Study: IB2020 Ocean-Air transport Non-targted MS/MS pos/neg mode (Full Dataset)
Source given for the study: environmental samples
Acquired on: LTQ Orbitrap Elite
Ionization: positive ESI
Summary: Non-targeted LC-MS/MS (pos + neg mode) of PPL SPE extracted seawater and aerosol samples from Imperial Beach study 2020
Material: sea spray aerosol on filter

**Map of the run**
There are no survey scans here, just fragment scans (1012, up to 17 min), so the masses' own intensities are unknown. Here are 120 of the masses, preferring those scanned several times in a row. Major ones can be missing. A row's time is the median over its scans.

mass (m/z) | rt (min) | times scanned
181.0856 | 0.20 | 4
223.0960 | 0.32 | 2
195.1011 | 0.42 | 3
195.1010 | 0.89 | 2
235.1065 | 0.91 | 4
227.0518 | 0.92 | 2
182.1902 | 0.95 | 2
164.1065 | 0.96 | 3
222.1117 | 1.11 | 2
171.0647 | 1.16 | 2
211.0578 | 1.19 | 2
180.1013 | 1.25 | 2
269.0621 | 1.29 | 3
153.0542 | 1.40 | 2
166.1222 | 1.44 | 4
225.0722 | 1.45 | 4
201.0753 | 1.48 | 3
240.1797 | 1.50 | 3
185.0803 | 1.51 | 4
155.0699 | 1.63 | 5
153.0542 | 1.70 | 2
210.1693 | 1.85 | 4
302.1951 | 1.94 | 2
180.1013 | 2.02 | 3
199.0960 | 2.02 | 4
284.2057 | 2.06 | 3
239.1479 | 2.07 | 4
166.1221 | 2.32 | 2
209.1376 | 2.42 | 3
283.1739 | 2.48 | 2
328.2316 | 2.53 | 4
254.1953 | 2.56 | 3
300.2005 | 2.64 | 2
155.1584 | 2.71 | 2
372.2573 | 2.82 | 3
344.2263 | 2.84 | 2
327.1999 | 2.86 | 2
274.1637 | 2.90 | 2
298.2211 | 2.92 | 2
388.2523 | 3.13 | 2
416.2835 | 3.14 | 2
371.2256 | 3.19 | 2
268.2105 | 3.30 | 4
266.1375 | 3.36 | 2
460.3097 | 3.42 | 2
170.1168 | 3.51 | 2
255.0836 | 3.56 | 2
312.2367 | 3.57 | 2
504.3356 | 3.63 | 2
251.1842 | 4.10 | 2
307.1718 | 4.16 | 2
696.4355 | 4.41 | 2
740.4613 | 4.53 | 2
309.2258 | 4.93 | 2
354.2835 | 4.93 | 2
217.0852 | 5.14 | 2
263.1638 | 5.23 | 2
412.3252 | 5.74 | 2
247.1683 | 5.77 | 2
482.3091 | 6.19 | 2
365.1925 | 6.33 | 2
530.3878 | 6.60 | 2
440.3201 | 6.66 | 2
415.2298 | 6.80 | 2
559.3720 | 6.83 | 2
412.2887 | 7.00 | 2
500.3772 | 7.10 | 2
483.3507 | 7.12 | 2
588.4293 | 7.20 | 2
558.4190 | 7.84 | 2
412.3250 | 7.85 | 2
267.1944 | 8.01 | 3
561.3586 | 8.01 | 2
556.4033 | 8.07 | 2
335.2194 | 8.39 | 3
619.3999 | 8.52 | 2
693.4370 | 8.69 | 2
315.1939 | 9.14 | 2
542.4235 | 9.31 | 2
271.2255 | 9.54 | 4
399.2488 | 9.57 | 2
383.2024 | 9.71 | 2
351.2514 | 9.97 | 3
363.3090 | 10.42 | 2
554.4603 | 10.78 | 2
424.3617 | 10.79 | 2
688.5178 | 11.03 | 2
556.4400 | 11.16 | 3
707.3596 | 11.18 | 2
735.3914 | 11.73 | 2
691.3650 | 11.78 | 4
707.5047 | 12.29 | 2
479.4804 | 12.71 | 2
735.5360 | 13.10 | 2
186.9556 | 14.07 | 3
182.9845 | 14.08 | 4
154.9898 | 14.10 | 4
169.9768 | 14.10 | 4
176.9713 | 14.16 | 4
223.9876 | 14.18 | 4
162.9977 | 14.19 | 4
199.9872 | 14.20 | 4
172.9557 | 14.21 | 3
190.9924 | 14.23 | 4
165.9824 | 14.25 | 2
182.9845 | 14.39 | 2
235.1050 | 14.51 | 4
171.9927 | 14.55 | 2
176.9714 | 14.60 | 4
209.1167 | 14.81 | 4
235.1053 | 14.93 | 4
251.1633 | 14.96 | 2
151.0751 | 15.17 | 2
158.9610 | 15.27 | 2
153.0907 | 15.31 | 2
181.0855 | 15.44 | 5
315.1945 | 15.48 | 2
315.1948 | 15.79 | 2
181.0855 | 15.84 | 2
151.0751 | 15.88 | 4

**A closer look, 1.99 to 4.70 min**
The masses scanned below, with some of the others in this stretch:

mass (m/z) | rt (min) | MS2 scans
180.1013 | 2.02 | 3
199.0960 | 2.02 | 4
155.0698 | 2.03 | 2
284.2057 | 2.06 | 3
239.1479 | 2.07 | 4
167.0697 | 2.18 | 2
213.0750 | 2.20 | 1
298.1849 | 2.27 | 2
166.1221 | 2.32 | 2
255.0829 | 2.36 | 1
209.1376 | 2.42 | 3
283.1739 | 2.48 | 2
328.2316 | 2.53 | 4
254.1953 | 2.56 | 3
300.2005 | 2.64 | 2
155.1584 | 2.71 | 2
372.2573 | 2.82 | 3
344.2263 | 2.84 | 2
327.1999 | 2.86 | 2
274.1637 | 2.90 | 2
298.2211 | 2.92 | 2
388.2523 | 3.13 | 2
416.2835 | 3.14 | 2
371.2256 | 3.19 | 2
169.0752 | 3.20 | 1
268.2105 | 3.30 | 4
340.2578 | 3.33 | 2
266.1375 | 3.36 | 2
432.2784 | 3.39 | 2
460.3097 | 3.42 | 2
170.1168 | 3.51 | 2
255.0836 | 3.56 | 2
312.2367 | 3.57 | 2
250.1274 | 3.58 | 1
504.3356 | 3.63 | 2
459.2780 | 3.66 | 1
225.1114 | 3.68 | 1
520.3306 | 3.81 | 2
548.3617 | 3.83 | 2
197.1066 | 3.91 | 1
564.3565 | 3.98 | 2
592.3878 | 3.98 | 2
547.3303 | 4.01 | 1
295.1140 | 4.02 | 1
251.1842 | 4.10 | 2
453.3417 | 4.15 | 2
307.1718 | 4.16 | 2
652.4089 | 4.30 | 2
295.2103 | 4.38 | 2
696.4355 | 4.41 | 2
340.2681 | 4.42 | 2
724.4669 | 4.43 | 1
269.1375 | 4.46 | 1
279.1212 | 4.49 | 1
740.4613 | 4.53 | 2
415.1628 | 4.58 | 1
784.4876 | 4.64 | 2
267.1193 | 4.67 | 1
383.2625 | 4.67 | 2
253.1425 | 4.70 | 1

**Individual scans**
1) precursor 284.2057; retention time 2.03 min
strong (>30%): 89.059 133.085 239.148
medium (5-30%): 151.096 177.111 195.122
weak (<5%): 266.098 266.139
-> Ion C12H30NO6+, likely [M+NH4]+ of C12H26O6; structure open. Confidence 0.90. Class: Organooxygen compounds.
Structure candidates for C12H26O6 [M+NH4]+, most likely first: 3,6,9,12,15-Pentaoxaheptadecan-1-ol, CCOCCOCCOCCOCCOCCO, p=0.51; none of these, p=0.49
Peak formulas, by exact mass: 239.148 = C10H23O6+ (C2H7N lost); 195.122 = C8H19O5+ (C4H11NO lost); 151.096 = C6H15O4+ (C6H15NO2 lost); 133.085 = C6H13O3+; 89.059 = C4H9O2+

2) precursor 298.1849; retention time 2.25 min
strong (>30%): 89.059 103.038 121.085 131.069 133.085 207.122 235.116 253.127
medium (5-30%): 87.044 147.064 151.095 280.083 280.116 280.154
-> Ion C12H28NO7+, likely [M+NH4]+ of C12H24O7; structure open. Confidence 0.78.
Structure candidates for C12H24O7 [M+NH4]+, most likely first: CCOC(=O)COCCOCCOCCOCCO, p=0.26; none of these, p=0.74
Peak formulas, by exact mass: 253.127 = C10H21O7+ (C2H7N lost); 235.116 = C10H19O6+; 207.122 = C9H19O5+ (C3H9NO2 lost); 151.095 = C6H15O4+ (C6H13NO3 lost); 147.064 = C6H11O4+; 133.085 = C6H13O3+ (C6H15NO4 lost); 131.069 = C6H11O3+; 121.085 = C5H13O3+ (C7H15NO4 lost); 103.038 = C4H7O3+; 89.059 = C4H9O2+; 87.044 = C4H7O2+

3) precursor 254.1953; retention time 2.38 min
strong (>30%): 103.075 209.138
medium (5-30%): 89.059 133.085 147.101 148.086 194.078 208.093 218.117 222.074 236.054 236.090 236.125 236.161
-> Ion C11H28NO5+, likely [M+NH4]+ of C11H24O5; structure open. Confidence 0.80. Class: Organooxygen compounds.
Structure candidates for C11H24O5 [M+NH4]+, most likely first: 1-[2-[2-(2-ethoxyethoxy)ethoxy]ethoxy]-2-methoxyethane, CCOCCOCCOCCOCCOC, p=0.15; none of these, p=0.85
Peak formulas, by exact mass: 209.138 = C9H21O5+ (C2H7N lost); 133.085 = C6H13O3+; 103.075 = C5H11O2+; 89.059 = C4H9O2+

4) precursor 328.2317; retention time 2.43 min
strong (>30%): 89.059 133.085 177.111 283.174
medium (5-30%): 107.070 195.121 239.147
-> Tentatively CCOCCOCCOCCOCCOCCOCCO (C14H30O7, [M+NH4]+). Confidence 0.62. Class: Organooxygen compounds.
Structure candidates for C14H30O7 [M+NH4]+, most likely first: CCOCCOCCOCCOCCOCCOCCO, p=0.62; none of these, p=0.38
Peak formulas, by exact mass: 283.174 = C12H27O7+ (C2H7N lost); 239.147 = C10H23O6+ (C4H11NO lost); 195.121 = C8H19O5+ (C6H15NO2 lost); 177.111 = C8H17O4+; 133.085 = C6H13O3+; 107.070 = C4H11O3+; 89.059 = C4H9O2+

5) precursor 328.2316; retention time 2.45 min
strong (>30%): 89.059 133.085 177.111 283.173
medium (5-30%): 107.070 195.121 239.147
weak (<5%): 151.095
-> Tentatively CCOCCOCCOCCOCCOCCOCCO (C14H30O7, [M+NH4]+). Confidence 0.63. Class: Organooxygen compounds.
Structure candidates for C14H30O7 [M+NH4]+, most likely first: CCOCCOCCOCCOCCOCCOCCO, p=0.63; none of these, p=0.37
Peak formulas, by exact mass: 283.173 = C12H27O7+ (C2H7N lost); 239.147 = C10H23O6+ (C4H11NO lost); 195.121 = C8H19O5+ (C6H15NO2 lost); 177.111 = C8H17O4+; 151.095 = C6H15O4+ (C8H19NO3 lost); 133.085 = C6H13O3+; 107.070 = C4H11O3+; 89.059 = C4H9O2+

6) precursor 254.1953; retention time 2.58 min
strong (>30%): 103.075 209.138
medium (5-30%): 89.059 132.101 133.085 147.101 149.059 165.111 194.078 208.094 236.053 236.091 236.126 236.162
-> Ion C11H28NO5+, likely [M+NH4]+ of C11H24O5; structure open. Confidence 0.81. Class: Organooxygen compounds.
Structure candidates for C11H24O5 [M+NH4]+, most likely first: 1-[2-[2-(2-ethoxyethoxy)ethoxy]ethoxy]-2-methoxyethane, CCOCCOCCOCCOCCOC, p=0.15; none of these, p=0.85
Peak formulas, by exact mass: 209.138 = C9H21O5+ (C2H7N lost); 165.111 = C7H17O4+ (C4H11NO lost); 133.085 = C6H13O3+; 103.075 = C5H11O2+; 89.059 = C4H9O2+

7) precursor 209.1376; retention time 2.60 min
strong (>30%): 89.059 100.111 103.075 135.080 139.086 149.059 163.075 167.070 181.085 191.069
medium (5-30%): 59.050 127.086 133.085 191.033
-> The ion is C9H21O5+.

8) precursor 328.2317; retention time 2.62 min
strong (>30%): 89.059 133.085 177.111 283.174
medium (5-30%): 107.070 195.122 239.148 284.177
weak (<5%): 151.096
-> Tentatively CCOCCOCCOCCOCCOCCOCCO (C14H30O7, [M+NH4]+). Confidence 0.63. Class: Organooxygen compounds.
Structure candidates for C14H30O7 [M+NH4]+, most likely first: CCOCCOCCOCCOCCOCCOCCO, p=0.63; none of these, p=0.37
Peak formulas, by exact mass: 283.174 = C12H27O7+ (C2H7N lost); 239.148 = C10H23O6+ (C4H11NO lost); 195.122 = C8H19O5+ (C6H15NO2 lost); 177.111 = C8H17O4+; 151.096 = C6H15O4+ (C8H19NO3 lost); 133.085 = C6H13O3+; 107.070 = C4H11O3+; 89.059 = C4H9O2+

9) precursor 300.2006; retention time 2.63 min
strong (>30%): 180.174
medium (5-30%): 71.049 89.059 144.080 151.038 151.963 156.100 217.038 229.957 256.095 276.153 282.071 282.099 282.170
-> Tentative composition C12H30NO7+. This scan alone may not settle the call.

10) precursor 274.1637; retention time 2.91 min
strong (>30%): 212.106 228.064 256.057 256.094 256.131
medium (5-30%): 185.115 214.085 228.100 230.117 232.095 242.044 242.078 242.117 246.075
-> Unassigned.

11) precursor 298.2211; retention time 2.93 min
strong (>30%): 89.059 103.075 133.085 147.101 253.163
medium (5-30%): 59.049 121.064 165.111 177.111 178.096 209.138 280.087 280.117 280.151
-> Ion C13H32NO6+, likely [M+NH4]+ of C13H28O6; structure open. Confidence 0.90. Class: Organooxygen compounds.
Peak formulas, by exact mass: 253.163 = C11H25O6+ (C2H7N lost); 209.138 = C9H21O5+ (C4H11NO lost); 165.111 = C7H17O4+ (C6H15NO2 lost); 147.101 = C7H15O3+; 133.085 = C6H13O3+; 121.064 = C8H9O+; 103.075 = C5H11O2+; 89.059 = C4H9O2+; 59.049 = C3H7O+

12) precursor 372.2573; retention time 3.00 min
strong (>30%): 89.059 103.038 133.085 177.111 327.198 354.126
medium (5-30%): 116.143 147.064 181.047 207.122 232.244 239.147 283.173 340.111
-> Ion C16H38NO8+, likely [M+NH4]+ of C16H34O8; structure open. Confidence 0.92. Class: Organooxygen compounds. This scan alone may not settle the call.
Structure candidates for C16H34O8 [M+NH4]+, most likely first: CCOCCOCCOCCOCCOCCOCCOCCO, p=0.29; none of these, p=0.71
Peak formulas, by exact mass: 239.147 = C10H23O6+ (C6H15NO2 lost); 177.111 = C8H17O4+; 147.064 = C6H11O4+; 133.085 = C6H13O3+; 103.038 = C4H7O3+; 89.059 = C4H9O2+

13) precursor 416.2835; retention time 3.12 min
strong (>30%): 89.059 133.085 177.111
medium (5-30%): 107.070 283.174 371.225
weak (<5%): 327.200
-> Ion C18H42NO9+, likely [M+NH4]+ of C18H38O9; structure open. Confidence 0.84. Class: Organooxygen compounds.
Structure candidates for C18H38O9 [M+NH4]+, most likely first: 3,6,9,12,15,18,21,24-octaoxahexacosan-1-ol, CCOCCOCCOCCOCCOCCOCCOCCOCCO, p=0.41; none of these, p=0.59
Peak formulas, by exact mass: 371.225 = C16H35O9+ (C2H7N lost); 327.200 = C14H31O8+ (C4H11NO lost); 283.174 = C12H27O7+ (C6H15NO2 lost); 177.111 = C8H17O4+; 133.085 = C6H13O3+; 107.070 = C4H11O3+; 89.059 = C4H9O2+

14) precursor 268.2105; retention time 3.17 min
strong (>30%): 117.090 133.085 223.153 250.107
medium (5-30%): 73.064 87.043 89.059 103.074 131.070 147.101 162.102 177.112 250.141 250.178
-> Ion C12H30NO5+, likely [M+NH4]+ of C12H26O5; structure open. Confidence 0.89. Class: Organooxygen compounds.
Structure candidates for C12H26O5 [M+NH4]+, most likely first: 3,6,9,12,15-Pentaoxaheptadecane, CCOCCOCCOCCOCCOCC, p=0.10; none of these, p=0.90
Peak formulas, by exact mass: 223.153 = C10H23O5+ (C2H7N lost); 147.101 = C7H15O3+; 133.085 = C6H13O3+; 131.070 = C6H11O3+; 117.090 = C6H13O2+; 103.074 = C5H11O2+; 89.059 = C4H9O2+; 87.043 = C4H7O2+; 73.064 = C4H9O+

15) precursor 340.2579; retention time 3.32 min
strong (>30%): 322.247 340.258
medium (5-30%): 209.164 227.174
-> [M+H]+ of C18H33N3O3, probably O=C1CCCCCNC(=O)CCCCCNC(=O)CCCCCN1. Confidence 0.75. Class: Lactams.
Structure candidates for C18H33N3O3 [M+H]+, most likely first: O=C1CCCCCNC(=O)CCCCCNC(=O)CCCCCN1, p=0.75; none of these, p=0.25
Peak formulas, by exact mass: 340.258 = C18H34N3O3+ (precursor); 322.247 = C18H32N3O2+ (H2O lost); 227.174 = C12H23N2O2+ (C6H11NO lost); 209.164 = C12H21N2O+ (C6H13NO2 lost)

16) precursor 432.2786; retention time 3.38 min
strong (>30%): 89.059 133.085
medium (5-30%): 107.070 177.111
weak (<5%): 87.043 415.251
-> [M+NH4]+ of C18H38O10, probably Nonaethylene glycol, OCCOCCOCCOCCOCCOCCOCCOCCOCCO. Confidence 0.88. Class: Organooxygen compounds.
Structure candidates for C18H38O10 [M+NH4]+, most likely first: Nonaethylene glycol, OCCOCCOCCOCCOCCOCCOCCOCCOCCO, p=0.88; none of these, p=0.12
Peak formulas, by exact mass: 415.251 = C18H39O10+ (NH3 lost); 177.111 = C8H17O4+; 133.085 = C6H13O3+; 107.070 = C4H11O3+; 89.059 = C4H9O2+; 87.043 = C4H7O2+

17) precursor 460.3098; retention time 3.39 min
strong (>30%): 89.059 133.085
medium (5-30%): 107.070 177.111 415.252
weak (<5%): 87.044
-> Tentatively PEG-10EO, CCOCCOCCOCCOCCOCCOCCOCCOCCOCCO (C20H42O10, [M+NH4]+). Confidence 0.54. Class: Organooxygen compounds.
Structure candidates for C20H42O10 [M+NH4]+, most likely first: PEG-10EO, CCOCCOCCOCCOCCOCCOCCOCCOCCOCCO, p=0.54; none of these, p=0.46
Peak formulas, by exact mass: 415.252 = C18H39O10+ (C2H7N lost); 177.111 = C8H17O4+; 133.085 = C6H13O3+; 107.070 = C4H11O3+; 89.059 = C4H9O2+; 87.044 = C4H7O2+

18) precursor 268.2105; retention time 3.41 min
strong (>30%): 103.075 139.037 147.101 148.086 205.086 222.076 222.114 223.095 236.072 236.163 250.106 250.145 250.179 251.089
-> Tentative composition C12H30NO5+.

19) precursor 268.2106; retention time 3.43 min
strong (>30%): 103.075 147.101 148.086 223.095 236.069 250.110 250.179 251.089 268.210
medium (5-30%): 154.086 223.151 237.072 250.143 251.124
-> Not annotated.

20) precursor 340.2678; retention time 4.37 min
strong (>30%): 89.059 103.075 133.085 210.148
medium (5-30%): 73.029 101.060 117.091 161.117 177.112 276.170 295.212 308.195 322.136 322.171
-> Tentative composition C16H38NO6+. Confidence 0.57.
Peak formulas, by exact mass: 177.112 = C8H17O4+; 161.117 = C8H17O3+; 133.085 = C6H13O3+; 117.091 = C6H13O2+; 103.075 = C5H11O2+; 101.060 = C5H9O2+; 89.059 = C4H9O2+; 73.029 = C3H5O2+

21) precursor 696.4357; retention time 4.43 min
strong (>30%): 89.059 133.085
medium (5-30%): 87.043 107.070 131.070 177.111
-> [M+NH4]+ of C30H62O16, probably HO-PEG15-OH, OCCOCCOCCOCCOCCOCCOCCOCCOCCOCCOCCOCCOCCOCCOCCO. Confidence 0.89. Class: Organooxygen compounds.
Structure candidates for C30H62O16 [M+NH4]+, most likely first: HO-PEG15-OH, OCCOCCOCCOCCOCCOCCOCCOCCOCCOCCOCCOCCOCCOCCOCCO, p=0.89; none of these, p=0.11
Peak formulas, by exact mass: 177.111 = C8H17O4+; 133.085 = C6H13O3+; 131.070 = C6H11O3+; 107.070 = C4H11O3+; 89.059 = C4H9O2+; 87.043 = C4H7O2+

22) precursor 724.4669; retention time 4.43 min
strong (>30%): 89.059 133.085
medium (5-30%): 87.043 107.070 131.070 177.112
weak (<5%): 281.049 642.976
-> Tentative composition C32H70NO16+. Confidence 0.59.
Structure candidates for C32H66O16 [M+NH4]+, most likely first: OCCOCCOCCOCCOCCOCCOCCOCCCCOCCOCCOCCOCCOCCOCCOCCO (in silico), p=0.11; CCOCCOCCOCCOCCOCCOCCOCCOCCOCCOCCOCCOCCOCCOCCOCCO, p=0.04; none of these, p=0.85
Peak formulas, by exact mass: 281.049 = C9H13O10+; 177.112 = C8H17O4+; 133.085 = C6H13O3+; 131.070 = C6H11O3+; 107.070 = C4H11O3+; 89.059 = C4H9O2+; 87.043 = C4H7O2+

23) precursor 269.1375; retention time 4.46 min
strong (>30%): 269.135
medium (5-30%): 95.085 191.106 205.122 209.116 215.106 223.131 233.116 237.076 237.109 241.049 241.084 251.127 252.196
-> Neutral losses: H2O to 251.127, 2 H2O to 233.116, C2H4O2 to 209.116, CH2O2 + H2O to 205.122. By mass alone: 95.085 C7H11+.

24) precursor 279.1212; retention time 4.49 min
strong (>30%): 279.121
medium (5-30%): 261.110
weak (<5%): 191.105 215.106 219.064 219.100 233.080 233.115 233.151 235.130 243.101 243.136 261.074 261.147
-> Tentative composition C15H19O5+. Possibly formed in the source. Confidence 0.52.
Peak formulas, by exact mass: 279.121 = C15H19O5+ (precursor); 261.110 = C15H17O4+ (H2O lost); 243.101 = C15H15O3+ (2 H2O lost); 233.115 = C14H17O3+ (CH2O2 lost); 233.080 = C13H13O4+ (C2H6O lost); 219.100 = C13H15O3+ (C2H4O2 lost); 219.064 = C12H11O4+ (C3H8O lost); 215.106 = C14H15O2+ (CH2O2 + H2O lost); 191.105 = C12H15O2+ (C3H4O3 lost)

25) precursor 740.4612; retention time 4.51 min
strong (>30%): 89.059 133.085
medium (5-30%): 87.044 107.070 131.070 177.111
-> [M+NH4]+ of C32H66O17, probably HO-PEG16-OH, OCCOCCOCCOCCOCCOCCOCCOCCOCCOCCOCCOCCOCCOCCOCCOCCO. Confidence 0.84. Class: Organooxygen compounds.
Structure candidates for C32H66O17 [M+NH4]+, most likely first: HO-PEG16-OH, OCCOCCOCCOCCOCCOCCOCCOCCOCCOCCOCCOCCOCCOCCOCCOCCO, p=0.84; none of these, p=0.16
Peak formulas, by exact mass: 177.111 = C8H17O4+; 133.085 = C6H13O3+; 131.070 = C6H11O3+; 107.070 = C4H11O3+; 89.059 = C4H9O2+; 87.044 = C4H7O2+

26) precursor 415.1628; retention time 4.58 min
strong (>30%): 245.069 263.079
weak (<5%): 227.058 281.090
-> Reads as metal adduct ion. Confidence 0.54.

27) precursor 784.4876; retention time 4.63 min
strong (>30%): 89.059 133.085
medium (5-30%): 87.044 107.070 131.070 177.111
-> [M+NH4]+ of C34H70O18, probably HO-PEG17-OH, OCCOCCOCCOCCOCCOCCOCCOCCOCCOCCOCCOCCOCCOCCOCCOCCOCCO. Confidence 0.87. Class: Organooxygen compounds.
Structure candidates for C34H70O18 [M+NH4]+, most likely first: HO-PEG17-OH, OCCOCCOCCOCCOCCOCCOCCOCCOCCOCCOCCOCCOCCOCCOCCOCCOCCO, p=0.87; none of these, p=0.13
Peak formulas, by exact mass: 177.111 = C8H17O4+; 133.085 = C6H13O3+; 131.070 = C6H11O3+; 107.070 = C4H11O3+; 89.059 = C4H9O2+; 87.044 = C4H7O2+

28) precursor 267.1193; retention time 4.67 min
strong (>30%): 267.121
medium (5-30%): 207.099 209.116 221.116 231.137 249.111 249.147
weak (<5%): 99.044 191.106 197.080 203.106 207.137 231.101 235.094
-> Tentative composition C12H20NaO5+. This spectrum alone may not be enough to confirm it.

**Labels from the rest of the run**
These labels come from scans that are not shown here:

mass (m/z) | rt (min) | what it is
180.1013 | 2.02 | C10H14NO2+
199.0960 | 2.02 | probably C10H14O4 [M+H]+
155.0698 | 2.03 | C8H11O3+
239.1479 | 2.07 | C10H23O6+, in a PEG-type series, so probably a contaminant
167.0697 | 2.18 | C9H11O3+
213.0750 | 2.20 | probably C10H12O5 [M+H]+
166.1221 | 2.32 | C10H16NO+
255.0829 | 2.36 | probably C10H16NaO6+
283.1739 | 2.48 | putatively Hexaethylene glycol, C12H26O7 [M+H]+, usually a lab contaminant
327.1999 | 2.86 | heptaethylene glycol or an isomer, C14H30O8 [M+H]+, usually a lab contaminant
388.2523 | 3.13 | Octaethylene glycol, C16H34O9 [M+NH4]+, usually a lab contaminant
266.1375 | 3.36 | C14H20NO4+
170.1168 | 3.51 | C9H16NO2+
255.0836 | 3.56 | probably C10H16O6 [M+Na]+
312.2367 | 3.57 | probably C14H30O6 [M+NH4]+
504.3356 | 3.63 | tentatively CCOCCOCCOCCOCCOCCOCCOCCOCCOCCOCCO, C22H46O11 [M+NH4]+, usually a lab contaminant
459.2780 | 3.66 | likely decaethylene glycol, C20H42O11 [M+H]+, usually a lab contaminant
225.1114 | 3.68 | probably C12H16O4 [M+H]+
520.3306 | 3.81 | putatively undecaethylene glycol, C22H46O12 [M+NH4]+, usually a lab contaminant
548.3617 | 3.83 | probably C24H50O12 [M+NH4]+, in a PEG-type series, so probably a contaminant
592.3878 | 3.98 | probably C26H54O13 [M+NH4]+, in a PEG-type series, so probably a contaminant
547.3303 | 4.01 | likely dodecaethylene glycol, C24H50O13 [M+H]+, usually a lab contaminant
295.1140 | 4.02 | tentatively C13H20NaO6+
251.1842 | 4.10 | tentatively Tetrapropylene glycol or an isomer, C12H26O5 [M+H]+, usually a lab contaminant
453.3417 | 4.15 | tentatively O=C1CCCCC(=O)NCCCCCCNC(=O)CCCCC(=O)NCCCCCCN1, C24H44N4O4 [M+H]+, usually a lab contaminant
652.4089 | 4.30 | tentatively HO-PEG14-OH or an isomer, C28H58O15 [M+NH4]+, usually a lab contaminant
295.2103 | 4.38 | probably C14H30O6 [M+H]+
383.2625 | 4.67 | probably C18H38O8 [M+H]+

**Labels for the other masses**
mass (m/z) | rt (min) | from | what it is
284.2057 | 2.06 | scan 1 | probably C12H26O6 [M+NH4]+, in a PEG-type series, so probably a contaminant
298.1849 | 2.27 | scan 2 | probably C12H24O7 [M+NH4]+
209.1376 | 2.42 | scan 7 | probably C9H21O5+
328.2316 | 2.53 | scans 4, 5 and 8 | tentatively CCOCCOCCOCCOCCOCCOCCO, C14H30O7 [M+NH4]+, usually a lab contaminant
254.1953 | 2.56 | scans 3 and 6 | probably C11H24O5 [M+NH4]+
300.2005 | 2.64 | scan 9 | tentatively C12H30NO7+
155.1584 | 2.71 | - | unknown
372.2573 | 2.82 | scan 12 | probably C16H34O8 [M+NH4]+, in a PEG-type series, so probably a contaminant
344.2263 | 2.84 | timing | probably [M+NH4]+ of the molecule that gives 327.1999 (heptaethylene glycol or an isomer), usually a lab contaminant
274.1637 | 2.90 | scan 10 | unknown
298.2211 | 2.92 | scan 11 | probably C13H28O6 [M+NH4]+
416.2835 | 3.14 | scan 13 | probably C18H38O9 [M+NH4]+, in a PEG-type series, so probably a contaminant
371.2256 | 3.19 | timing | probably [M+H]+ of the molecule that gives 388.2523 (Octaethylene glycol), usually a lab contaminant
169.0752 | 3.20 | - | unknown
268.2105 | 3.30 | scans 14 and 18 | probably C12H26O5 [M+NH4]+
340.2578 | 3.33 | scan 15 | likely O=C1CCCCCNC(=O)CCCCCNC(=O)CCCCCN1, C18H33N3O3 [M+H]+, usually a lab contaminant
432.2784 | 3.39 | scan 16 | likely Nonaethylene glycol, C18H38O10 [M+NH4]+, usually a lab contaminant
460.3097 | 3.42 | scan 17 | tentatively PEG-10EO, C20H42O10 [M+NH4]+, usually a lab contaminant
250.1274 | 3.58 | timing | probably [M+NH4]+ of the molecule that gives 255.0836 (C10H16O6)
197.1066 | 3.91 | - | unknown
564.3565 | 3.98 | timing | probably [M+NH4]+ of the molecule that gives 547.3303 (likely dodecaethylene glycol), usually a lab contaminant
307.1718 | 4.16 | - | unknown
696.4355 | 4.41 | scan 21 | likely HO-PEG15-OH, C30H62O16 [M+NH4]+, usually a lab contaminant
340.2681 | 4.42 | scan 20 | tentatively C16H38NO6+
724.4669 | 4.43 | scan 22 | tentatively C32H70NO16+
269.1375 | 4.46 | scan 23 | unknown
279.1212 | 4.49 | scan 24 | tentatively C15H19O5+
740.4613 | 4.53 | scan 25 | likely HO-PEG16-OH, C32H66O17 [M+NH4]+, usually a lab contaminant
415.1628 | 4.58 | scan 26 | probably a metal adduct ion
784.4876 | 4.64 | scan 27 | likely HO-PEG17-OH, C34H70O18 [M+NH4]+, usually a lab contaminant
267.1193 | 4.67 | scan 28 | tentatively C12H20NaO5+
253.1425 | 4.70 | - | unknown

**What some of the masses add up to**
- At 2.86 min, 2 masses probably come from one molecule, heptaethylene glycol or an isomer (C14H30O8), usually a lab contaminant: 327.1999 [M+H]+ and 344.2263 [M+NH4]+.
- At 3.13 min, 2 masses probably come from one molecule, Octaethylene glycol (C16H34O9), usually a lab contaminant: 388.2523 [M+NH4]+ and 371.2256 [M+H]+.
- At 3.56 min, 2 masses probably come from one molecule, C10H16O6: 255.0836 [M+Na]+ and 250.1274 [M+NH4]+.
- At 4.01 min, 2 masses probably come from one molecule, likely dodecaethylene glycol (C24H50O13), usually a lab contaminant: 547.3303 [M+H]+ and 564.3565 [M+NH4]+.